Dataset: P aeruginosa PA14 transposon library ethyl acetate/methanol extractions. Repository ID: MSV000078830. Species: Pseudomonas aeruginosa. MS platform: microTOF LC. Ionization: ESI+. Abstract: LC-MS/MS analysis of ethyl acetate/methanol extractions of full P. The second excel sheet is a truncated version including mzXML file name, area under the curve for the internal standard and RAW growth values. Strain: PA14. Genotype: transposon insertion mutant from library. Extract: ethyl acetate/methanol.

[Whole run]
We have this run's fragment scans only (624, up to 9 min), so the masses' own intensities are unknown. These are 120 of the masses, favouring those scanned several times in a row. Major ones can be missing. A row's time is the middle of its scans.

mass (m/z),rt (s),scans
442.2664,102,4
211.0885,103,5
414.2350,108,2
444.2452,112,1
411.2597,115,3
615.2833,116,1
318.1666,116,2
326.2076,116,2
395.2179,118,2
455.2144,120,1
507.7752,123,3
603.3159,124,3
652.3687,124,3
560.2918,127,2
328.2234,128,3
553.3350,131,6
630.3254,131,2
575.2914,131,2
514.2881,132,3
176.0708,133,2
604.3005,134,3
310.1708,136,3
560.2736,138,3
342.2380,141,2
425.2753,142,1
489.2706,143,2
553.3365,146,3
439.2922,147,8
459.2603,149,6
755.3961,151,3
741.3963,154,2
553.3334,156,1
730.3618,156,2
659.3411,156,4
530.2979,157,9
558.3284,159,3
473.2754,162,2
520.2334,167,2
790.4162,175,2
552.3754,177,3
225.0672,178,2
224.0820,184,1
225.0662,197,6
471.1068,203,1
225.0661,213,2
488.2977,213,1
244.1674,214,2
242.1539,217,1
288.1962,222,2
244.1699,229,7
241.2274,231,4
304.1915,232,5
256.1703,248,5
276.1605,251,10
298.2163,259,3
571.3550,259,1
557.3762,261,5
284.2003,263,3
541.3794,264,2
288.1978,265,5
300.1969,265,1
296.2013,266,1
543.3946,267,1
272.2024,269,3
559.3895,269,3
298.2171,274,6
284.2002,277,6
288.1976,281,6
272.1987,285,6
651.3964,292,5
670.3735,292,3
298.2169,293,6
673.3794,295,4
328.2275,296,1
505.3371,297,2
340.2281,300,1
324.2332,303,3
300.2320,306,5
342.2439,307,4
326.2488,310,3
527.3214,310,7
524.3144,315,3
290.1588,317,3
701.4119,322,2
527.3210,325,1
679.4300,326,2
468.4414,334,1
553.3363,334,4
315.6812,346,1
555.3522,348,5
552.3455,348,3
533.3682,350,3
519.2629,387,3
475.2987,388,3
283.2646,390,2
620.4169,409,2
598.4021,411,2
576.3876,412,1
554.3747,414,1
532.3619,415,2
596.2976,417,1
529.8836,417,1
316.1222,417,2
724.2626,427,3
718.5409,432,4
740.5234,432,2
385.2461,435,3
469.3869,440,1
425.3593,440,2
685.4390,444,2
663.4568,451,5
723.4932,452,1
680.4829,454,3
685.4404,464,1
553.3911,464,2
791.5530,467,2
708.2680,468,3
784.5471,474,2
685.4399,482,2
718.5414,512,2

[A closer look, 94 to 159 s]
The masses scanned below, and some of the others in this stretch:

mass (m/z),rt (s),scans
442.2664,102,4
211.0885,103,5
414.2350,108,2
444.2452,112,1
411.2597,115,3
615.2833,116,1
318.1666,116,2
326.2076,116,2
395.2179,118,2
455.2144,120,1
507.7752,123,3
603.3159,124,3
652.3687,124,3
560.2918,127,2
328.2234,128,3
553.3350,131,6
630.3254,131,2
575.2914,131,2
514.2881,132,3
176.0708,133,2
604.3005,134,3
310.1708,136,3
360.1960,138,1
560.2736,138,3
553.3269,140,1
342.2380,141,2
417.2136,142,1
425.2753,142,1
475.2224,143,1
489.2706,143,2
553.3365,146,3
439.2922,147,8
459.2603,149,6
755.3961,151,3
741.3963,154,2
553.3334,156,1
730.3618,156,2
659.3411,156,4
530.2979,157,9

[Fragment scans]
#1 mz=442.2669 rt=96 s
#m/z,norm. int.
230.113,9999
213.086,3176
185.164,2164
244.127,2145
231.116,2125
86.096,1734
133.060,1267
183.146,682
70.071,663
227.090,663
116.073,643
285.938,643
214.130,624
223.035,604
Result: Ion C20H36N5O6+, likely [M+H]+ of C20H35N5O6; structure open. Confidence 0.95.
Annotated peaks:
- m/z 86.096 C5H12N+
- m/z 133.060 C4H9N2O3+
- m/z 185.164 C10H21N2O+
- m/z 214.130 C8H16N5O2+
- m/z 223.035 C9H7N2O5+
- m/z 227.090 C11H15O5+
- m/z 230.113 C9H16N3O4+
Chance of each structure for C20H35N5O6 [M+H]+:
- 0.09 CCC(C)C(N)C(=O)NC(C(=O)N1CCCC1C(=O)NC(CC(N)=O)C(=O)O)C(C)C (in silico)
- 0.06 CC(C)CC(N)C(=O)NC(C(=O)N1CCCC1C(=O)NC(CC(N)=O)C(=O)O)C(C)C (in silico)
- 0.85 not listed

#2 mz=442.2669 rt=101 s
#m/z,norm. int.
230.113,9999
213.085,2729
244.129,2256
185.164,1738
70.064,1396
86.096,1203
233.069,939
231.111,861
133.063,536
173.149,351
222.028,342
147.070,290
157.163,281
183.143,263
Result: Ion C20H36N5O6+, likely [M+H]+ of C20H35N5O6; structure open. Confidence 0.95.
Annotated peaks:
- m/z 70.064 C4H8N+
- m/z 86.096 C5H12N+
- m/z 185.164 C10H21N2O+
- m/z 230.113 C9H16N3O4+
- m/z 244.129 C10H18N3O4+
Chance of each structure for C20H35N5O6 [M+H]+:
- 0.09 CCC(C)C(N)C(=O)NC(C(=O)N1CCCC1C(=O)NC(CC(N)=O)C(=O)O)C(C)C (in silico)
- 0.06 CC(C)CC(N)C(=O)NC(C(=O)N1CCCC1C(=O)NC(CC(N)=O)C(=O)O)C(C)C (in silico)
- 0.85 not listed

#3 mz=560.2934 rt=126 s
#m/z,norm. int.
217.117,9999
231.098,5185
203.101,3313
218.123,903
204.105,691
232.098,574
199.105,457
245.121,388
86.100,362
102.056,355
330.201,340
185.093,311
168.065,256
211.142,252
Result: Ion C24H42N5O10+, likely [M+H]+ of C24H41N5O10; structure open. Confidence 0.97.
Annotated peaks:
- m/z 199.105 C4H15N4O5+
- m/z 217.117 C9H17N2O4+
- m/z 231.098 C9H15N2O5+
Chance of each structure for C24H41N5O10 [M+H]+:
- 0.12 CCC(C)C(NC(=O)C(CCC(=O)O)NC(=O)C(N)C(C)O)C(=O)N1CCCC1C(=O)NC(C(=O)O)C(C)O (in silico)
- 0.07 CC(C)CC(NC(=O)C(CCC(=O)O)NC(=O)C(N)C(C)O)C(=O)N1CCCC1C(=O)NC(C(=O)O)C(C)O (in silico)
- 0.81 not listed

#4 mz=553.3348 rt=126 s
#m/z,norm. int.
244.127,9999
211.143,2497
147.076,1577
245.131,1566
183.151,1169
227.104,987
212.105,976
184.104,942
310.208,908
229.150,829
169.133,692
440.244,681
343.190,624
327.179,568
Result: Ion C26H45N6O7+, likely [M+H]+ of C26H44N6O7; structure open. Confidence 0.92.
Annotated peaks:
- m/z 147.076 C5H11N2O3+
- m/z 169.133 C9H17N2O+
- m/z 183.151 C10H19N2O+
- m/z 211.143 C11H19N2O2+
- m/z 310.208 C11H28N5O5+

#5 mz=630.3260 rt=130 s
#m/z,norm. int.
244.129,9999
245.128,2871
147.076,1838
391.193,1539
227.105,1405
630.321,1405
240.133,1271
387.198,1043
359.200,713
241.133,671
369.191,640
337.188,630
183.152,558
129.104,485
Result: Ion C30H44N7O8+, likely [M+H]+ of C30H43N7O8; structure open. Confidence 0.94.
Annotated peaks:
- m/z 147.076 C5H11N2O3+
- m/z 241.133 C15H17N2O+
- m/z 245.128 C14H17N2O2+
- m/z 630.321 precursor
Chance of each structure for C30H43N7O8 [M+H]+:
- 0.23 NCCCCC(NC(=O)C1CCC(=O)N1)C(=O)NC(Cc1ccccc1)C(=O)N1CCCC1C(=O)NC(CCC(N)=O)C(=O)O (in silico)
- 0.77 not listed

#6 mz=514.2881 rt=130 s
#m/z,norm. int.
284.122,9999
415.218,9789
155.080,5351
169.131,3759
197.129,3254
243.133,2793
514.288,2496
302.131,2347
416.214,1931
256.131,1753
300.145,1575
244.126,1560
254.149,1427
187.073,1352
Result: Ion C23H40N5O8+, likely [M+H]+ of C23H39N5O8; structure open. Confidence 0.92.
Annotated peaks:
- m/z 187.073 C7H11N2O4+
- m/z 197.129 C10H17N2O2+
- m/z 243.133 C11H19N2O4+
- m/z 300.145 C14H22NO6+
- m/z 415.218 C18H31N4O7+ (loss of C5H9NO)
- m/z 514.288 precursor

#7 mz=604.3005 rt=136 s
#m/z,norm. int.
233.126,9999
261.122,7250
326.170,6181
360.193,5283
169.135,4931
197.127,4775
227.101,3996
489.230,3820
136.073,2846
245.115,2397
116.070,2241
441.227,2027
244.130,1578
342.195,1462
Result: Ion C29H42N5O9+, likely [M+H]+ of C29H41N5O9; structure open. Confidence 0.91.
Annotated peaks:
- m/z 116.070 C5H10NO2+
- m/z 169.135 C9H17N2O+
- m/z 244.130 C10H18N3O4+
- m/z 489.230 C24H33N4O7+
Chance of each structure for C29H41N5O9 [M+H]+:
- 0.54 beta-casochemotide-1, CC(C)C(NC(=O)C1CCCN1C(=O)C(N)Cc1ccc(O)cc1)C(=O)NC(CCC(=O)O)C(=O)N1CCCC1C(=O)O
- 0.46 not listed

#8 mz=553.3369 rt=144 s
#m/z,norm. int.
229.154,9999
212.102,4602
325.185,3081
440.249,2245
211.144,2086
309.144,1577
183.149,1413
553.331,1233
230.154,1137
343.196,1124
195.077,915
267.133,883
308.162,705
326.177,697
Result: Ion C26H45N6O7+, likely [M+H]+ of C26H44N6O7; structure open. Confidence 0.98.
Annotated peaks:
- m/z 183.149 C10H19N2O+
- m/z 195.077 C9H11N2O3+
- m/z 211.144 C11H19N2O2+
- m/z 212.102 C9H14N3O3+
- m/z 229.154 C11H21N2O3+
- m/z 230.154 C15H20NO+
- m/z 308.162 C15H22N3O4+
- m/z 309.144 C15H21N2O5+
- m/z 440.249 C20H34N5O6+
- m/z 553.331 precursor

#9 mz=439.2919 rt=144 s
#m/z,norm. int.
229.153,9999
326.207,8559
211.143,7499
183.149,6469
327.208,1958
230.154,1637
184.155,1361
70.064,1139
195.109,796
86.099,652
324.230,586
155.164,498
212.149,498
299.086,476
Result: Ion C22H39N4O5+, likely [M+H]+ of C22H38N4O5; structure open. Confidence 0.96.
Annotated peaks:
- m/z 70.064 C4H8N+
- m/z 183.149 C10H19N2O+
- m/z 195.109 C5H15N4O4+
- m/z 211.143 C11H19N2O2+
- m/z 229.153 C11H21N2O3+
- m/z 324.230 C17H30N3O3+
- m/z 326.207 C16H28N3O4+
Chance of each structure for C22H38N4O5 [M+H]+:
- 0.09 CC(C)CC(N)C(=O)N1CCCC1C(=O)N1CCCC1C(=O)NC(CC(C)C)C(=O)O
- 0.07 CCC(C)C(N)C(=O)N1CCCC1C(=O)N1CCCC1C(=O)NC(CC(C)C)C(=O)O (in silico)
- 0.04 CCC(C)C(NC(=O)C1CCCN1C(=O)C1CCCN1C(=O)C(N)CC(C)C)C(=O)O (in silico)
- 0.04 CCC(C)C(N)C(=O)N1CCCC1C(=O)N1CCCC1C(=O)NC(C(=O)O)C(C)CC (in silico)
- 0.76 not listed

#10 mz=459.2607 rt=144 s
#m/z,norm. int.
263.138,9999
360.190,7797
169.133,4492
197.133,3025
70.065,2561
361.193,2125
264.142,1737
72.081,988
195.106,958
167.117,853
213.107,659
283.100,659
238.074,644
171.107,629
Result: Ion C24H35N4O5+, likely [M+H]+ of C24H34N4O5; structure open. Confidence 0.93. Likely class: Polypeptides.
Annotated peaks:
- m/z 70.065 C4H8N+
- m/z 72.081 C4H10N+
- m/z 167.117 C9H15N2O+
- m/z 169.133 C9H17N2O+
- m/z 195.106 C5H15N4O4+
- m/z 197.133 C15H17+
- m/z 263.138 C14H19N2O3+
- m/z 283.100 C11H15N4O5+
- m/z 360.190 C19H26N3O4+ (loss of C5H9NO)
Chance of each structure for C24H34N4O5 [M+H]+:
- 0.23 CC(C)C(N)C(=O)N1CCCC1C(=O)N1CCCC1C(=O)NC(Cc1ccccc1)C(=O)O (in silico)
- 0.77 not listed

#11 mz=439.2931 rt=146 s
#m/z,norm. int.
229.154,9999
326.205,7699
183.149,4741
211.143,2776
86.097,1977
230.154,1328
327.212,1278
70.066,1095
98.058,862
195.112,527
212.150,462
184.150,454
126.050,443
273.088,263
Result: Ion C22H39N4O5+, likely [M+H]+ of C22H38N4O5; structure open. Confidence 0.97. Likely class: Polypeptides.
Annotated peaks:
- m/z 70.066 C4H8N+
- m/z 86.097 C5H12N+
- m/z 183.149 C10H19N2O+
- m/z 195.112 C10H15N2O2+
- m/z 211.143 C11H19N2O2+
- m/z 229.154 C11H21N2O3+
- m/z 230.154 C15H20NO+
- m/z 326.205 C16H28N3O4+
Chance of each structure for C22H38N4O5 [M+H]+:
- 0.09 CC(C)CC(N)C(=O)N1CCCC1C(=O)N1CCCC1C(=O)NC(CC(C)C)C(=O)O
- 0.07 CCC(C)C(N)C(=O)N1CCCC1C(=O)N1CCCC1C(=O)NC(CC(C)C)C(=O)O (in silico)
- 0.04 CCC(C)C(NC(=O)C1CCCN1C(=O)C1CCCN1C(=O)C(N)CC(C)C)C(=O)O (in silico)
- 0.04 CCC(C)C(N)C(=O)N1CCCC1C(=O)N1CCCC1C(=O)NC(C(=O)O)C(C)CC (in silico)
- 0.76 not listed

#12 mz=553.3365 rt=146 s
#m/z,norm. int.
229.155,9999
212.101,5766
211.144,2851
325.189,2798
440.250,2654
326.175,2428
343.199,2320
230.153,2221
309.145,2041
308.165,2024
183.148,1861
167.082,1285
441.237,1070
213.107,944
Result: Ion C26H45N6O7+, likely [M+H]+ of C26H44N6O7; structure open. Confidence 0.96.
Annotated peaks:
- m/z 167.082 C8H11N2O2+
- m/z 211.144 C11H19N2O2+
- m/z 229.155 C11H21N2O3+
- m/z 230.153 C15H20NO+
- m/z 309.145 C15H21N2O5+
- m/z 325.189 C15H25N4O4+

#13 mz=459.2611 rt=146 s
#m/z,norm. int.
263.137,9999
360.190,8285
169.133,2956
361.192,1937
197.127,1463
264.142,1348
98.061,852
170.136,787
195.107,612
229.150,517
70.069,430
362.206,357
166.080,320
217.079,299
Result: Ion C24H35N4O5+, likely [M+H]+ of C24H34N4O5; structure open. Confidence 0.97.
Annotated peaks:
- m/z 98.061 C5H8NO+
- m/z 169.133 C9H17N2O+
- m/z 195.107 C5H15N4O4+
- m/z 197.127 C10H17N2O2+
- m/z 360.190 C19H26N3O4+ (loss of C5H9NO)
Chance of each structure for C24H34N4O5 [M+H]+:
- 0.23 CC(C)C(N)C(=O)N1CCCC1C(=O)N1CCCC1C(=O)NC(Cc1ccccc1)C(=O)O (in silico)
- 0.77 not listed

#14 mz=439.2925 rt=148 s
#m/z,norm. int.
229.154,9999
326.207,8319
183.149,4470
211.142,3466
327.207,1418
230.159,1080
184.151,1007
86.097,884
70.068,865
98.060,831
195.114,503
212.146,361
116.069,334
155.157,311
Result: Ion C22H39N4O5+, likely [M+H]+ of C22H38N4O5; structure open. Confidence 0.97.
Annotated peaks:
- m/z 86.097 C5H12N+
- m/z 98.060 C5H8NO+
- m/z 183.149 C10H19N2O+
- m/z 195.114 C10H15N2O2+
- m/z 229.154 C11H21N2O3+
- m/z 326.207 C16H28N3O4+
- m/z 327.207 C20H27N2O2+
Chance of each structure for C22H38N4O5 [M+H]+:
- 0.09 CC(C)CC(N)C(=O)N1CCCC1C(=O)N1CCCC1C(=O)NC(CC(C)C)C(=O)O
- 0.07 CCC(C)C(N)C(=O)N1CCCC1C(=O)N1CCCC1C(=O)NC(CC(C)C)C(=O)O (in silico)
- 0.04 CCC(C)C(NC(=O)C1CCCN1C(=O)C1CCCN1C(=O)C(N)CC(C)C)C(=O)O (in silico)
- 0.04 CCC(C)C(N)C(=O)N1CCCC1C(=O)N1CCCC1C(=O)NC(C(=O)O)C(C)CC (in silico)
- 0.76 not listed

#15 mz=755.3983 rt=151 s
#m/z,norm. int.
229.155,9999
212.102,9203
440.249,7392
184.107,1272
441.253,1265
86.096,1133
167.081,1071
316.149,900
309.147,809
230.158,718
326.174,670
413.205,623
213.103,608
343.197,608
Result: Ion C33H55N8O12+, likely [M+H]+ of C33H54N8O12; structure open. Confidence 0.94.
Annotated peaks:
- m/z 86.096 C5H12N+
- m/z 167.081 C8H11N2O2+
- m/z 184.107 C8H14N3O2+
- m/z 212.102 C9H14N3O3+
- m/z 229.155 C11H21N2O3+

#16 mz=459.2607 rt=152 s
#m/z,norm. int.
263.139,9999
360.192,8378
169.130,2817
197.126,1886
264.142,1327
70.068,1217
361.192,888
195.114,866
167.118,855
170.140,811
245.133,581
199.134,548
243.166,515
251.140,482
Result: Ion C24H35N4O5+, likely [M+H]+ of C24H34N4O5; structure open. Confidence 0.95.
Annotated peaks:
- m/z 167.118 C9H15N2O+
- m/z 195.114 C10H15N2O2+
- m/z 197.126 C5H17N4O4+
- m/z 199.134 C11H19O3+
- m/z 245.133 C19H17+
- m/z 263.139 C14H19N2O3+
- m/z 360.192 C19H26N3O4+ (loss of C5H9NO)
- m/z 361.192 C23H25N2O2+
Chance of each structure for C24H34N4O5 [M+H]+:
- 0.23 CC(C)C(N)C(=O)N1CCCC1C(=O)N1CCCC1C(=O)NC(Cc1ccccc1)C(=O)O (in silico)
- 0.77 not listed

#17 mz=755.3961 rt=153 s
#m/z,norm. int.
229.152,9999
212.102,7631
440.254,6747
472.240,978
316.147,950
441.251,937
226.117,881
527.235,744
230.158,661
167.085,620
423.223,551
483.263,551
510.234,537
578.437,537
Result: Ion C33H55N8O12+, likely [M+H]+ of C33H54N8O12; structure open. Confidence 0.92.
Annotated peaks:
- m/z 167.085 C13H11+
- m/z 212.102 C9H14N3O3+

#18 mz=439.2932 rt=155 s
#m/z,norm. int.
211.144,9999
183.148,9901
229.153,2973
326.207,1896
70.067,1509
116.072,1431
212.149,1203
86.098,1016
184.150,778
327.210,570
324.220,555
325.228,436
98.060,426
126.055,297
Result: Ion C22H39N4O5+, likely [M+H]+ of C22H38N4O5; structure open. Confidence 0.96.
Annotated peaks:
- m/z 86.098 C5H12N+
- m/z 98.060 C5H8NO+
- m/z 116.072 C5H10NO2+
- m/z 183.148 C10H19N2O+
- m/z 211.144 C11H19N2O2+
- m/z 229.153 C11H21N2O3+
- m/z 325.228 C21H29N2O+
- m/z 326.207 C16H28N3O4+
Chance of each structure for C22H38N4O5 [M+H]+:
- 0.07 CC(C)CC(N)C(=O)N1CCCC1C(=O)NC(CC(C)C)C(=O)N1CCCC1C(=O)O (in silico)
- 0.04 CCC(C)C(N)C(=O)N1CCCC1C(=O)NC(CC(C)C)C(=O)N1CCCC1C(=O)O (in silico)
- 0.03 CCC(C)C(NC(=O)C1CCCN1C(=O)C(N)CC(C)C)C(=O)N1CCCC1C(=O)O (in silico)
- 0.86 not listed

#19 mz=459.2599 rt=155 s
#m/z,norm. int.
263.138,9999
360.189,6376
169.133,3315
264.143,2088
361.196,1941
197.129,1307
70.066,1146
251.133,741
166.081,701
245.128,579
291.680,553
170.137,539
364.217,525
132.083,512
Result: Ion C24H35N4O5+, likely [M+H]+ of C24H34N4O5; structure open. Confidence 0.93.
Annotated peaks:
- m/z 70.066 C4H8N+
- m/z 166.081 C4H12N3O4+
- m/z 169.133 C9H17N2O+
- m/z 197.129 C10H17N2O2+
- m/z 245.128 C14H17N2O2+
- m/z 251.133 C8H19N4O5+
- m/z 360.189 C19H26N3O4+ (loss of C5H9NO)
Chance of each structure for C24H34N4O5 [M+H]+:
- 0.23 CC(C)C(N)C(=O)N1CCCC1C(=O)N1CCCC1C(=O)NC(Cc1ccccc1)C(=O)O (in silico)
- 0.77 not listed

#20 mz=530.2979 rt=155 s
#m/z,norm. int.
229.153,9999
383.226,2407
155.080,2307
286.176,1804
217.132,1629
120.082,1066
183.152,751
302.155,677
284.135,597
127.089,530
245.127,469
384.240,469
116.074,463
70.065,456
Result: Ion C27H40N5O6+, likely [M+H]+ of C27H39N5O6; structure open. Confidence 0.96.
Annotated peaks:
- m/z 70.065 C4H8N+
- m/z 120.082 C8H10N+
- m/z 217.132 C13H17N2O+
- m/z 229.153 C11H21N2O3+
- m/z 284.135 C11H18N5O4+
- m/z 286.176 C13H24N3O4+
- m/z 384.240 C21H30N5O2+

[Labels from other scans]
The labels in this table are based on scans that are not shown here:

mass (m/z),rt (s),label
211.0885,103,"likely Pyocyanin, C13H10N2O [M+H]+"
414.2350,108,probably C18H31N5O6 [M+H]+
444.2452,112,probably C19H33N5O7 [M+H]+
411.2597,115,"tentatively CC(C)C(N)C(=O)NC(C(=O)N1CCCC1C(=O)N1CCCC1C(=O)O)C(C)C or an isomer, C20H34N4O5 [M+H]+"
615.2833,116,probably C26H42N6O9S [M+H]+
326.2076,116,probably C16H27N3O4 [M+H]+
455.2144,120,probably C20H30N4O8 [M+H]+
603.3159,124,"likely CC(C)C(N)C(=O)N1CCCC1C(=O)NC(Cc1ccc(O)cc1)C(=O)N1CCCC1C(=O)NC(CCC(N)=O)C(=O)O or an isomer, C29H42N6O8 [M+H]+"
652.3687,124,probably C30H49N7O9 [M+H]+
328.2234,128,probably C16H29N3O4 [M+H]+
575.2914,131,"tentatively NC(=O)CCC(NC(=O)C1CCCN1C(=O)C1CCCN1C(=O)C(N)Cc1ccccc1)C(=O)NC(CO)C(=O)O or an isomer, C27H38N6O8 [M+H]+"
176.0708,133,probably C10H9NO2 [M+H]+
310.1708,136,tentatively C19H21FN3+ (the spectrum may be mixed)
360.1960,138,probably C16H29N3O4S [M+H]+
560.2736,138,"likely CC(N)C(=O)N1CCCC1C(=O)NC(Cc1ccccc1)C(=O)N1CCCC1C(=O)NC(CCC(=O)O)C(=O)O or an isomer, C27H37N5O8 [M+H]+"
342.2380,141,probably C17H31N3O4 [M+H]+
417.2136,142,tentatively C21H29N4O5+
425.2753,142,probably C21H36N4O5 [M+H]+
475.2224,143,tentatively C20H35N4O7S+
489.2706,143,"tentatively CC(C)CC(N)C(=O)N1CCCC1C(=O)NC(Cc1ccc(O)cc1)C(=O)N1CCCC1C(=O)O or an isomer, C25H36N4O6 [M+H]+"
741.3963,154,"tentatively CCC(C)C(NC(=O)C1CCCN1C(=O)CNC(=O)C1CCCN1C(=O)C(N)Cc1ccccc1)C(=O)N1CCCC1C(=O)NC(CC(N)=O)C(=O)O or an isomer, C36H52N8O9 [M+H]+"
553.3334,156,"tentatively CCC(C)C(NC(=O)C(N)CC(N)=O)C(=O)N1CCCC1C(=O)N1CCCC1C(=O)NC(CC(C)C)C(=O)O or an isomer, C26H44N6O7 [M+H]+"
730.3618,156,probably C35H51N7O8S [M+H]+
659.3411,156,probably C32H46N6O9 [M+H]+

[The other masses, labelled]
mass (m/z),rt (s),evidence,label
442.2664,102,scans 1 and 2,probably C20H35N5O6 [M+H]+
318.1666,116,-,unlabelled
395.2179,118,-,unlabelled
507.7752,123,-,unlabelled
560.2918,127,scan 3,probably C24H41N5O10 [M+H]+
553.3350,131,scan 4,probably C26H44N6O7 [M+H]+
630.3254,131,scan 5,probably C30H43N7O8 [M+H]+
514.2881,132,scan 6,probably C23H39N5O8 [M+H]+
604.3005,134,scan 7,probably C29H41N5O9 [M+H]+
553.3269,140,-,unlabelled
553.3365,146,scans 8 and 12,probably C26H44N6O7 [M+H]+
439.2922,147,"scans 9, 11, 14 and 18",probably C22H38N4O5 [M+H]+
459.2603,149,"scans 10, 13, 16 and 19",probably C24H34N4O5 [M+H]+
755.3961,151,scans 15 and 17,probably C33H54N8O12 [M+H]+
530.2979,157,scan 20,probably C27H39N5O6 [M+H]+